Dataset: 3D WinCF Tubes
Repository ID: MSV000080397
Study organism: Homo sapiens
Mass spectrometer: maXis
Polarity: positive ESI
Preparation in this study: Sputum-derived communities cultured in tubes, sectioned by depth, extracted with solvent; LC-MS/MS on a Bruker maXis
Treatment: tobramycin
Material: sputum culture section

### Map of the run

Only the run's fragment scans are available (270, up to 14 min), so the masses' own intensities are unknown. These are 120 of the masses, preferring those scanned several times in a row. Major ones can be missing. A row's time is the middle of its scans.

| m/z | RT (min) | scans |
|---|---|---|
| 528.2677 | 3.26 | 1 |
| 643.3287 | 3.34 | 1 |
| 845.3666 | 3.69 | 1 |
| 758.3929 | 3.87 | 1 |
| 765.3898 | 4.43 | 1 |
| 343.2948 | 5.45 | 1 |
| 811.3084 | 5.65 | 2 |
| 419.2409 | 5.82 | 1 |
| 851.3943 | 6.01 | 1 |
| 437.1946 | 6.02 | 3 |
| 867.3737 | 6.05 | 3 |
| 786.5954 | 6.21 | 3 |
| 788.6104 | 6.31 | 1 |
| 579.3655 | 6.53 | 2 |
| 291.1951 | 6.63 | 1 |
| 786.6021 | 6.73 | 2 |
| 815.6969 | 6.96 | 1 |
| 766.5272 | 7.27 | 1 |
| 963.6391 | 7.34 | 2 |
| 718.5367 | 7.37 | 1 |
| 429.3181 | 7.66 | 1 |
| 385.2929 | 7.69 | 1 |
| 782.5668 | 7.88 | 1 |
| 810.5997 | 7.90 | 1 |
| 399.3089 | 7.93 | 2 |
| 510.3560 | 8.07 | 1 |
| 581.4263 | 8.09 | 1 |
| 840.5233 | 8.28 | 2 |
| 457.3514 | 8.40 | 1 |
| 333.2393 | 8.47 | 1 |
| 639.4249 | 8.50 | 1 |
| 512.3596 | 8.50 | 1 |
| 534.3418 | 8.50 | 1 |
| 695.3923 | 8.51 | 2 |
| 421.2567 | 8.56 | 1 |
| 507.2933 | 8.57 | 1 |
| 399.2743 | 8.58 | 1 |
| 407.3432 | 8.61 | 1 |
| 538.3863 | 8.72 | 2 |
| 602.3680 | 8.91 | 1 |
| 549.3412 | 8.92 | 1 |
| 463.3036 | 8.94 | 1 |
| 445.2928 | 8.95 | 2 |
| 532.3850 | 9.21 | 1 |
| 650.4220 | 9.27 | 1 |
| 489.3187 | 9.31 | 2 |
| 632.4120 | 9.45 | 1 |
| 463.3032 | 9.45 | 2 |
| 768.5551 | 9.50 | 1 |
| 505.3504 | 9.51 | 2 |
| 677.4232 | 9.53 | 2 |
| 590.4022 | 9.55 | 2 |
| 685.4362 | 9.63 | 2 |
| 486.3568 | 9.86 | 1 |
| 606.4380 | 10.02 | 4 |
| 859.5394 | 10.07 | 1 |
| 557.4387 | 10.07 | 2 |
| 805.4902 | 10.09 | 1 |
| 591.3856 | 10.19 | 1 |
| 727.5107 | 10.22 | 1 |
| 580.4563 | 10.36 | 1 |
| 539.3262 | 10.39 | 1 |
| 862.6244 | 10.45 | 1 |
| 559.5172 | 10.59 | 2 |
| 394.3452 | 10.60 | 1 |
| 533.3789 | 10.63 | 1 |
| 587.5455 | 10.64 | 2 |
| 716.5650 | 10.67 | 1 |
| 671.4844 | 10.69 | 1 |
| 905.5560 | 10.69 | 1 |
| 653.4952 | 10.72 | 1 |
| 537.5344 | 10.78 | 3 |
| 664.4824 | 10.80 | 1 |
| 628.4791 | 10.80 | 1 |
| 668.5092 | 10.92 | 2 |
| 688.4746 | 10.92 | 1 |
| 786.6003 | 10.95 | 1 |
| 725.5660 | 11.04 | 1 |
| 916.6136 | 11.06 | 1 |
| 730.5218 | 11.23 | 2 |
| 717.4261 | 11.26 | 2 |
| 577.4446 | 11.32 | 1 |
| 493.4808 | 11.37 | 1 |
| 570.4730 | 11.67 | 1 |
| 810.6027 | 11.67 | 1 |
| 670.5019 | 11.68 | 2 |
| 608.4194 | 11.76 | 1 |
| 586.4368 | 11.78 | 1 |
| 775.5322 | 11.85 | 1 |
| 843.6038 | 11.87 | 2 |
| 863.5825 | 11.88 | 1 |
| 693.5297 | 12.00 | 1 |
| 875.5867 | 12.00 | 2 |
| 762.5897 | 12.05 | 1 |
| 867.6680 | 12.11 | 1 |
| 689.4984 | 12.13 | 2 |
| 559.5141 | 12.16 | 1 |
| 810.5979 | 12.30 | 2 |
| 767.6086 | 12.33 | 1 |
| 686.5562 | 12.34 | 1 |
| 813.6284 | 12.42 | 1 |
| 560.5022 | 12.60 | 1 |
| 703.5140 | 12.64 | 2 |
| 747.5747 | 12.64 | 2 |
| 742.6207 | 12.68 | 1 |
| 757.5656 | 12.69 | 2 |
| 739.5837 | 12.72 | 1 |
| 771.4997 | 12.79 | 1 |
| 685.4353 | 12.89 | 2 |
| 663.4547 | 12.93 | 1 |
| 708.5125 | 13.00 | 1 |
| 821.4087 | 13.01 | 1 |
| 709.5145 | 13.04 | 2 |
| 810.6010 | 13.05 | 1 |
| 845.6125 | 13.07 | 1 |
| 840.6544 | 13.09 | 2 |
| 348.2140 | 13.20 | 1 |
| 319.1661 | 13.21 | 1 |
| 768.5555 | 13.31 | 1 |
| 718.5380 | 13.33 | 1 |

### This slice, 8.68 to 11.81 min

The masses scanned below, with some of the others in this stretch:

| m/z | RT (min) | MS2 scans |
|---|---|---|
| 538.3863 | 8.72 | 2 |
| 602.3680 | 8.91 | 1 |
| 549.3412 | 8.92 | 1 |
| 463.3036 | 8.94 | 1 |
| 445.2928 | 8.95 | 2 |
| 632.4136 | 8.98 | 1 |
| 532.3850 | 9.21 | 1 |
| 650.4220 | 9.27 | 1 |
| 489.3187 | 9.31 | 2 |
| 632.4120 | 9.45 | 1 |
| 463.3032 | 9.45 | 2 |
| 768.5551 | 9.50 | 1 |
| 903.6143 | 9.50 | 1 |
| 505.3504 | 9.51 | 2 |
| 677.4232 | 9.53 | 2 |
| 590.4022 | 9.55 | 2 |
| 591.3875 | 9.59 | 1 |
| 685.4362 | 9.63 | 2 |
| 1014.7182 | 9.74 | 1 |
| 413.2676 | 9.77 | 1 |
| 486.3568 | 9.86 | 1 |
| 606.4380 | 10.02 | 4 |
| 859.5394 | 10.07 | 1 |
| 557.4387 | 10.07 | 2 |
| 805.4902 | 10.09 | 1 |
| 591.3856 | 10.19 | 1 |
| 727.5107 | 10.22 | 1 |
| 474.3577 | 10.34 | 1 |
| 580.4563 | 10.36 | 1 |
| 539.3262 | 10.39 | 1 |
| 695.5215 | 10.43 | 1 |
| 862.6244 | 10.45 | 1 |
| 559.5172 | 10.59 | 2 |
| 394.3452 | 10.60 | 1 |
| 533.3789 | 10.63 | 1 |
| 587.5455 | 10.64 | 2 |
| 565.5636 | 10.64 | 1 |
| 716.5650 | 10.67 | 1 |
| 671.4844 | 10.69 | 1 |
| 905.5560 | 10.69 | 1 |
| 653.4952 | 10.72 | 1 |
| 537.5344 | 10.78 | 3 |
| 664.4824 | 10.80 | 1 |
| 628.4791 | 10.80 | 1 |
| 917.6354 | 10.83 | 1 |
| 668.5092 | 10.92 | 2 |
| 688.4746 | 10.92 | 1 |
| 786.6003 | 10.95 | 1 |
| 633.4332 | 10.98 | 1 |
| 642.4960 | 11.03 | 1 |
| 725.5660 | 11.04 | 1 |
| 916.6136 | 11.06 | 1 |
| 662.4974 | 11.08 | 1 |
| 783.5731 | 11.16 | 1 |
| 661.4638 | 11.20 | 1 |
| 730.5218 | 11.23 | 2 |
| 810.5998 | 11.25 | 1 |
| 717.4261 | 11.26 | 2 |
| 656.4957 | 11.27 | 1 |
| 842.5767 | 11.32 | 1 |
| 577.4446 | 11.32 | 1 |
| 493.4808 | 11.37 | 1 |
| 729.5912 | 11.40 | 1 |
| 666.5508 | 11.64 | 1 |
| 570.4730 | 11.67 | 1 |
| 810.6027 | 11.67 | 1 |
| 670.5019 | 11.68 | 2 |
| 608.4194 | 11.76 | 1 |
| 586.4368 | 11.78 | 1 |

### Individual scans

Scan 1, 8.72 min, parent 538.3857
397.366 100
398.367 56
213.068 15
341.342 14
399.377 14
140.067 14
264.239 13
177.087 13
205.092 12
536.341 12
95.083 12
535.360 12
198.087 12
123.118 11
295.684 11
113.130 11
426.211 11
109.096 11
[M+H]+ of LPE 22:0, C27H56NO7P (rule-based lipid annotation). The spectrum gives chain length, not branching or attachment site.
Fragment ions:
198.087 C6H17NO4P+
341.342 C22H45O2+
397.366 C25H49O3+

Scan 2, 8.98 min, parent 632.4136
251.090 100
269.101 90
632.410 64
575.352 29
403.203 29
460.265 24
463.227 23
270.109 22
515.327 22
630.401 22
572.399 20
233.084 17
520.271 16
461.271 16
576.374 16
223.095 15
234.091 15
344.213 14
Best ion formula, uncertain: C36H58NO8+. A better scan would help confirm this. Estimated probability 0.70.
Fragment ions:
223.095 C12H15O4+
234.091 C16H12NO+
251.090 C13H15O5+
269.101 C13H17O6+
460.265 C26H38NO6+
463.227 C25H35O8+
575.352 C33H51O8+ (loss of C3H7N)
632.410 C36H58NO8+ (precursor)

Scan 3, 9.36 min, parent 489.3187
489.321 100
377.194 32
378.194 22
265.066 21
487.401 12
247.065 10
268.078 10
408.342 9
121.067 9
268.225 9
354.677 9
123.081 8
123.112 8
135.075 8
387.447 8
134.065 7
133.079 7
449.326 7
Best ion formula, uncertain: C27H46NaO6+. Another ion of the same compound would help confirm this.

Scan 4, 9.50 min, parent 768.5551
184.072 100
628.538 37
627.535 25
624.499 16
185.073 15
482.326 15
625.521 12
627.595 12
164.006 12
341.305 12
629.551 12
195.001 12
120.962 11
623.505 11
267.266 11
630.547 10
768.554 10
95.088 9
Best ion formula, uncertain: C43H79NO8P+. Estimated probability 0.87. Likely class: Glycerophospholipids.
Fragment ions:
267.266 C18H35O+
341.305 C21H41O3+
482.326 C23H49NO7P+
623.505 C41H67O4+
625.521 C41H69O4+
627.535 C41H71O4+
628.538 C37H75NO4P+
629.551 C41H73O4+
630.547 C40H72NO4+
768.554 C43H79NO8P+ (precursor)

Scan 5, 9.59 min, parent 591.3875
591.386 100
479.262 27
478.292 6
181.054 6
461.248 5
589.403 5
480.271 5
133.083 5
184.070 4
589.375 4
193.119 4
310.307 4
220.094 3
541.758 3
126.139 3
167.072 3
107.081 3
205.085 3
Best ion formula, uncertain: C34H55O8+. A better scan would help confirm this.

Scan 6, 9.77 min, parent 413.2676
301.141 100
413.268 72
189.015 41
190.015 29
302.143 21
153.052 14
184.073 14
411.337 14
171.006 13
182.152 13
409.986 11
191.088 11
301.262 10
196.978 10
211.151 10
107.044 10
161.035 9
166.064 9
Tentatively Dioctyl Phthalate, CCCCCCCCOC(=O)c1ccccc1C(=O)OCCCCCCCC or a related isomer (C24H38O4, [M+Na]+). Estimated probability 0.55. Likely class: Benzene and substituted derivatives.
Fragment ions:
153.052 C6H10NaO3+
189.015 C8H6NaO4+
301.141 C16H22NaO4+
413.268 C24H38NaO4+ (precursor)
Structure candidates for C24H38O4 [M+Na]+, most likely first:
0.34 Dioctyl Phthalate, CCCCCCCCOC(=O)c1ccccc1C(=O)OCCCCCCCC
0.11 Diisooctyl phthalate, CC(C)CCCCCOC(=O)c1ccccc1C(=O)OCCCCCC(C)C
0.05 CCCCCCC(C)OC(=O)c1ccccc1C(=O)OC(C)CCCCCC
0.03 2-O-(2-ethylhexyl) 1-O-octyl benzene-1,2-dicarboxylate, CCCCCCCCOC(=O)c1ccccc1C(=O)OCC(CC)CCCC
0.47 something else

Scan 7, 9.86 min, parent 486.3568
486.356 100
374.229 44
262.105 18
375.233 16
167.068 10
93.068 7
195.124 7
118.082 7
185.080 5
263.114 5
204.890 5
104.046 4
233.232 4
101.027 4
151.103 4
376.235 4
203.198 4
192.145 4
Best ion formula, uncertain: C28H49NNaO4+. Another ion of the same compound would help confirm this. Estimated probability 0.62.
Fragment ions:
104.046 C5H7NNa+
185.080 C9H13O4+
374.229 C20H33NNaO4+
486.356 C28H49NNaO4+ (precursor)

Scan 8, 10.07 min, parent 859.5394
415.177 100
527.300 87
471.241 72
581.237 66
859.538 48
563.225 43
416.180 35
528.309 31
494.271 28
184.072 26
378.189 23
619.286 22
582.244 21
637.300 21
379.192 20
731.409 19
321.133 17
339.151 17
No formula scored well. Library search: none.

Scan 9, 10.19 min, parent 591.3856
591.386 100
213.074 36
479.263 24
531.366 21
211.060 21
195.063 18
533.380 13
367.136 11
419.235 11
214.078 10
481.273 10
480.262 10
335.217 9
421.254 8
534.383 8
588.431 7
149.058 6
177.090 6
Mass differences fit C2H4O2 to 531.366. No formula scored well. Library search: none.

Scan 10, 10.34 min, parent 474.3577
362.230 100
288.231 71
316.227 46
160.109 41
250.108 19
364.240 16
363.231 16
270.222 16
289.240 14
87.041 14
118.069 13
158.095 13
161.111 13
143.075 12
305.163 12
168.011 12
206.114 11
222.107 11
Best ion formula, uncertain: C29H48NO4+. Estimated probability 0.81. Likely class: Piperidines.
Fragment ions:
158.095 C11H12N+
250.108 C13H16NO4+
270.222 C19H28N+
288.231 C19H30NO+
316.227 C20H30NO2+
362.230 C21H32NO4+

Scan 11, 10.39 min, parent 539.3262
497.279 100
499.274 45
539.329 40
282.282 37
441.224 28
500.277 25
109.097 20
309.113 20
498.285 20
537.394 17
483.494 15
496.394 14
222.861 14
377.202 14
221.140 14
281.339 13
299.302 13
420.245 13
Best ion formula, uncertain: C31H49NaO4P+. Another ion of the same compound would help confirm this. Much of the strong signal is not assigned to this ion.

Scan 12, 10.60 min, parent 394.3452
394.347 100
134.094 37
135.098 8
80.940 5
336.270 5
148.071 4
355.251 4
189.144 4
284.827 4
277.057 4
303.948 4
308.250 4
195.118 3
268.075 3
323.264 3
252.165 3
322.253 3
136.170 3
Best ion formula, uncertain: C28H44N+.

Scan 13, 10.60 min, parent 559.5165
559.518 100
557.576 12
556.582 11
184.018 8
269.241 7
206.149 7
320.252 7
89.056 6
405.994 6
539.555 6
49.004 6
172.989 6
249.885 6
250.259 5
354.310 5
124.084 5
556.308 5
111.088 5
Ion formula C34H68N2NaO2+; adduct and structure open. Another ion of the same compound would help confirm this.

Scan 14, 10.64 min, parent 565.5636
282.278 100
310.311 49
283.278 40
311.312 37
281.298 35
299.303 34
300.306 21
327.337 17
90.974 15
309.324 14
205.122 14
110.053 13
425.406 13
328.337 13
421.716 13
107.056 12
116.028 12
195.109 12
Ion formula C36H73N2O2+; adduct and structure open. A better scan would help confirm this. Much of the strong signal is not assigned to this ion.

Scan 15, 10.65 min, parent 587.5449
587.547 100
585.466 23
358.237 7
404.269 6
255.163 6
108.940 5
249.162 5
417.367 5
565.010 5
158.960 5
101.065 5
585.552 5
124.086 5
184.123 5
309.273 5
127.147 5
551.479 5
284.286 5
Best ion formula, uncertain: C36H72N2NaO2+. Another ion of the same compound would help confirm this.

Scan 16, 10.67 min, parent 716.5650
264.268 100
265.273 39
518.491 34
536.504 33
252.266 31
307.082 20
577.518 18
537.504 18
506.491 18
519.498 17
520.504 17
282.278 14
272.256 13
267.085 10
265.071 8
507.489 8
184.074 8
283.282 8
Tentatively the lipid HexCer 34:1;O3 (C40H77NO9, [M+H]+). Estimated probability 0.69.
Fragment ions:
252.266 C17H34N+
264.268 C18H34N+
265.071 C13H13O6+
267.085 C13H15O6+
272.256 C16H34NO2+
282.278 C18H36NO+
506.491 C33H64NO2+
507.489 C37H63+
518.491 C34H64NO2+
520.504 C34H66NO2+
536.504 C34H66NO3+
537.504 C38H65O+
577.518 C37H69O4+

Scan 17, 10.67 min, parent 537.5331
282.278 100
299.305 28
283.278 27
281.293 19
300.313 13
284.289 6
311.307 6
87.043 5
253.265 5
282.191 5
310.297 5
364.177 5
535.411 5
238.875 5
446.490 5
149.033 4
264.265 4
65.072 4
Tentatively N-[2-(hexadecanoylamino)ethyl]hexadecanamide, CCCCCCCCCCCCCCCC(=O)NCCNC(=O)CCCCCCCCCCCCCCC or a related isomer (C34H68N2O2, [M+H]+). Estimated probability 0.61. Likely class: Fatty Acyls.
Fragment ions:
87.043 C4H7O2+
253.265 C16H33N2+
281.293 C18H37N2+
282.278 C18H36NO+
299.305 C18H39N2O+
311.307 C19H39N2O+

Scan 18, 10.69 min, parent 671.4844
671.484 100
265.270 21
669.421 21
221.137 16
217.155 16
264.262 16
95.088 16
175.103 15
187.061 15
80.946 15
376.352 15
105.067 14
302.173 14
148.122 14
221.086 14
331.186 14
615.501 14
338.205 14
Best ion formula, uncertain: C39H68NaO7+.

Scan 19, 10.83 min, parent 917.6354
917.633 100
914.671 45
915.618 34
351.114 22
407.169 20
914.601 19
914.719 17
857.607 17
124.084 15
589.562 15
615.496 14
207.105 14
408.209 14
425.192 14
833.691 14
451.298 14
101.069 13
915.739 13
Mass differences fit C2H4O2 to 857.607. Small ions: 101.069 C4H9N2O+. No formula scored well. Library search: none.

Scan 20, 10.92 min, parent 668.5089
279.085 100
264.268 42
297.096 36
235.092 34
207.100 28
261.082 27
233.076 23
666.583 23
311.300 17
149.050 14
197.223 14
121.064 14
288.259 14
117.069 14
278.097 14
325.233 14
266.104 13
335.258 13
Lipid: HexCer 18:1;O2/14:2 (C38H69NO8, [M+H]+).
Fragment ions:
117.069 C9H9+
121.064 C8H9O+
207.100 C12H15O3+
264.268 C18H34N+
279.085 C14H15O6+
297.096 C14H17O7+
325.233 C19H33O4+
335.258 C21H35O3+

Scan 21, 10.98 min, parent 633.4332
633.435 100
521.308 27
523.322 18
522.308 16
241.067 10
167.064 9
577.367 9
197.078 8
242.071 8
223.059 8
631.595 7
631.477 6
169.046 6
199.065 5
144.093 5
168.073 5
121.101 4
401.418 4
Mass differences fit C4H8 to 577.367. Small ions: 121.101 C9H13+. No formula scored well. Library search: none.

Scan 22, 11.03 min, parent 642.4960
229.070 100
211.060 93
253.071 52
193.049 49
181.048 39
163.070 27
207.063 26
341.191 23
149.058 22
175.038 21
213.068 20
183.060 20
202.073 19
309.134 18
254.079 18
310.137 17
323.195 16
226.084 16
Best ion formula, uncertain: C36H68NO8+. A better scan would help confirm this. Estimated probability 0.69.
Fragment ions:
149.058 C9H9O2+
175.038 C10H7O3+
181.048 C9H9O4+
193.049 C10H9O4+
207.063 C11H11O4+
211.060 C10H11O5+
213.068 C17H9+
226.084 C14H12NO2+
229.070 C10H13O6+
253.071 C12H13O6+
309.134 C16H21O6+

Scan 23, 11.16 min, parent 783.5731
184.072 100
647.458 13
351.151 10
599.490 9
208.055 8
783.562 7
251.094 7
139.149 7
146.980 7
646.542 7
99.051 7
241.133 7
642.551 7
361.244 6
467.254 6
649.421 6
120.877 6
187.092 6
Best ion formula, uncertain: C44H81NO8P+. What was isolated is the M+1 isotope of that ion. Estimated probability 0.55.

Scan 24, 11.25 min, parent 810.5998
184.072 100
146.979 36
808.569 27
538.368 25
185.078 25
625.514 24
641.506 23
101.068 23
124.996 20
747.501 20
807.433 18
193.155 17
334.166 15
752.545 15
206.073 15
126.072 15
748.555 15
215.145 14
C46H85NO8P+; most likely C46H84NO8P as [M+H]+. No structure assigned.

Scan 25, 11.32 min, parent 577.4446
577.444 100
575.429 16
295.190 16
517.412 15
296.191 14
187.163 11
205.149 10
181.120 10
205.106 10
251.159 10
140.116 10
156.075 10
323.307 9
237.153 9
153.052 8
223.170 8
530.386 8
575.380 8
Best ion formula, uncertain: C35H61O6+. A better scan would help confirm this.

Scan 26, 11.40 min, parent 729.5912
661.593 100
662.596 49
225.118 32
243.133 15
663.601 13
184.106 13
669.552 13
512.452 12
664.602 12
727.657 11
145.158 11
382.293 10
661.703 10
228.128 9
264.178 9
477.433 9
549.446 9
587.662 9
Small ions: 145.158 C9H21O+. Ranked ion formulas (unconfirmed): C41H82N2O6P+ 0.12. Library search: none.

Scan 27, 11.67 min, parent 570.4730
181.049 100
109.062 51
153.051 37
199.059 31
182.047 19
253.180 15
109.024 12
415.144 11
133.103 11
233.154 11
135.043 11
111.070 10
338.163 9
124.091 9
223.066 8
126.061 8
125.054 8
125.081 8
Best ion formula, uncertain: C33H64NO6+. Estimated probability 0.84.
Fragment ions:
135.043 C8H7O2+
181.049 C9H9O4+
199.059 C9H11O5+
233.154 C15H21O2+
253.180 C15H25O3+

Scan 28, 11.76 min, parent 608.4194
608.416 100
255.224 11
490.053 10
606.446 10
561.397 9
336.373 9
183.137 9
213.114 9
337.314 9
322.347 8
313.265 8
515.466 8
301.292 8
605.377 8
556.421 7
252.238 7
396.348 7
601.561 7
Best ion formula, uncertain: C38H55N3NaO2+. Another ion of the same compound would help confirm this.

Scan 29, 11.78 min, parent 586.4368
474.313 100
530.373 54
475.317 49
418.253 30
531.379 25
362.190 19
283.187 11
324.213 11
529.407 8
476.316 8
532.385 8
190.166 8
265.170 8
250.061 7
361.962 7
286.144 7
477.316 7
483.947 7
Best ion formula, uncertain: C38H56N3O2+. Estimated probability 0.60.
Fragment ions:
250.061 C14H8N3O2+
265.170 C18H21N2+
474.313 C30H40N3O2+
530.373 C34H48N3O2+ (loss of C4H8)

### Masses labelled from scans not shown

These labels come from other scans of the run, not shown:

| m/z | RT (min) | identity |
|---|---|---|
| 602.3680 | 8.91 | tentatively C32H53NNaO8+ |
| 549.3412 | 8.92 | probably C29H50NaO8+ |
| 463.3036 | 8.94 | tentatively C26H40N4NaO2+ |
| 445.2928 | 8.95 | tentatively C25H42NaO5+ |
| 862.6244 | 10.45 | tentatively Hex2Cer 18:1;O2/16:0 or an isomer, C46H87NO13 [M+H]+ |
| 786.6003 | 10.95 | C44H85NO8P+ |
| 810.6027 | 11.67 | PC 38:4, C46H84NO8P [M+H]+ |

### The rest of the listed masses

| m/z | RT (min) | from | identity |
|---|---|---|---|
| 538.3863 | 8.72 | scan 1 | LPE 22:0, C27H56NO7P [M+H]+ |
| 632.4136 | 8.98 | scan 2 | tentatively C36H58NO8+ |
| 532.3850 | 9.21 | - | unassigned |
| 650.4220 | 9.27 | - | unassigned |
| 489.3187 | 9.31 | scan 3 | tentatively C27H46NaO6+ |
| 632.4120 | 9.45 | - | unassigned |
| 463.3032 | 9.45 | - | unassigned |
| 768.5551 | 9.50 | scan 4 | tentatively C43H79NO8P+ |
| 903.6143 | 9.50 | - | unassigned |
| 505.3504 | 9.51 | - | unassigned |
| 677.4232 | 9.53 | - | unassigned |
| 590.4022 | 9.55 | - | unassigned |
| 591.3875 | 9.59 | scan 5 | tentatively C34H55O8+ |
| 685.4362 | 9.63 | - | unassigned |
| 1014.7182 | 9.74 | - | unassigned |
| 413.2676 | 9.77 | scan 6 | tentatively Dioctyl Phthalate or an isomer, C24H38O4 [M+Na]+, usually a lab contaminant |
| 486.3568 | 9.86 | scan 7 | tentatively C28H49NNaO4+ |
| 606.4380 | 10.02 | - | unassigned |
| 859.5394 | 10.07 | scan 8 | unassigned |
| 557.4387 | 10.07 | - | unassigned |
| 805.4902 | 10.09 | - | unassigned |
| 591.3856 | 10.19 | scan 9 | unassigned |
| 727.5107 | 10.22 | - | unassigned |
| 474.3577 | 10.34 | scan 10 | tentatively C29H48NO4+ |
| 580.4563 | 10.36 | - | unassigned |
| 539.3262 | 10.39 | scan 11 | tentatively C31H49NaO4P+ (the spectrum may be mixed) |
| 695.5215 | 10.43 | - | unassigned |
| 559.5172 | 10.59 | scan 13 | probably C34H68N2NaO2+ |
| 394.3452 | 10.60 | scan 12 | tentatively C28H44N+ |
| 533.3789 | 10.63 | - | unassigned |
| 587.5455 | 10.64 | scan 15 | tentatively C36H72N2NaO2+ |
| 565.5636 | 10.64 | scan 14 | probably C36H73N2O2+ (the spectrum may be mixed) |
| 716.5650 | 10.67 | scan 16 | tentatively HexCer 34:1;O3, C40H77NO9 [M+H]+ |
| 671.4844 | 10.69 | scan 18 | tentatively C39H68NaO7+ |
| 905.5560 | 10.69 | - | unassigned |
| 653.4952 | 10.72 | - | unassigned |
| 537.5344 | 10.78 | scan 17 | tentatively N-[2-(hexadecanoylamino)ethyl]hexadecanamide or an isomer, C34H68N2O2 [M+H]+, usually a lab contaminant |
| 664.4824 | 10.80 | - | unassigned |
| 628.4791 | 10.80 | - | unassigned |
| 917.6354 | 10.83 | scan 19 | unassigned |
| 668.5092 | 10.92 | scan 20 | HexCer 18:1;O2/14:2, C38H69NO8 [M+H]+ |
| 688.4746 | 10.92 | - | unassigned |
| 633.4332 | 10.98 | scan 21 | unassigned |
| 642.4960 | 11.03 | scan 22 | tentatively C36H68NO8+ |
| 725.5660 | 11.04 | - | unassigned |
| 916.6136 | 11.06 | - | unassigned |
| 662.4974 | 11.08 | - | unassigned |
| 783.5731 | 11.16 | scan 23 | perhaps an isotope peak of C44H81NO8P+ |
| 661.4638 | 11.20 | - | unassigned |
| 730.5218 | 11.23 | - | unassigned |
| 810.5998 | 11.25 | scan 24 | probably C46H84NO8P [M+H]+ |
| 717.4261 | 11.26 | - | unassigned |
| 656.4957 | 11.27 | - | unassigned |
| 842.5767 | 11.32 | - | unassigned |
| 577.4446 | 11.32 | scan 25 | tentatively C35H61O6+ |
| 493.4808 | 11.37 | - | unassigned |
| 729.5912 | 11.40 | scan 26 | unassigned |
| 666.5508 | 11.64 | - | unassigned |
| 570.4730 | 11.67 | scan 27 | tentatively C33H64NO6+ |
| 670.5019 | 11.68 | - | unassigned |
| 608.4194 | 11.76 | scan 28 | tentatively C38H55N3NaO2+ |
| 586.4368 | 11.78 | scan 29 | tentatively C38H56N3O2+ |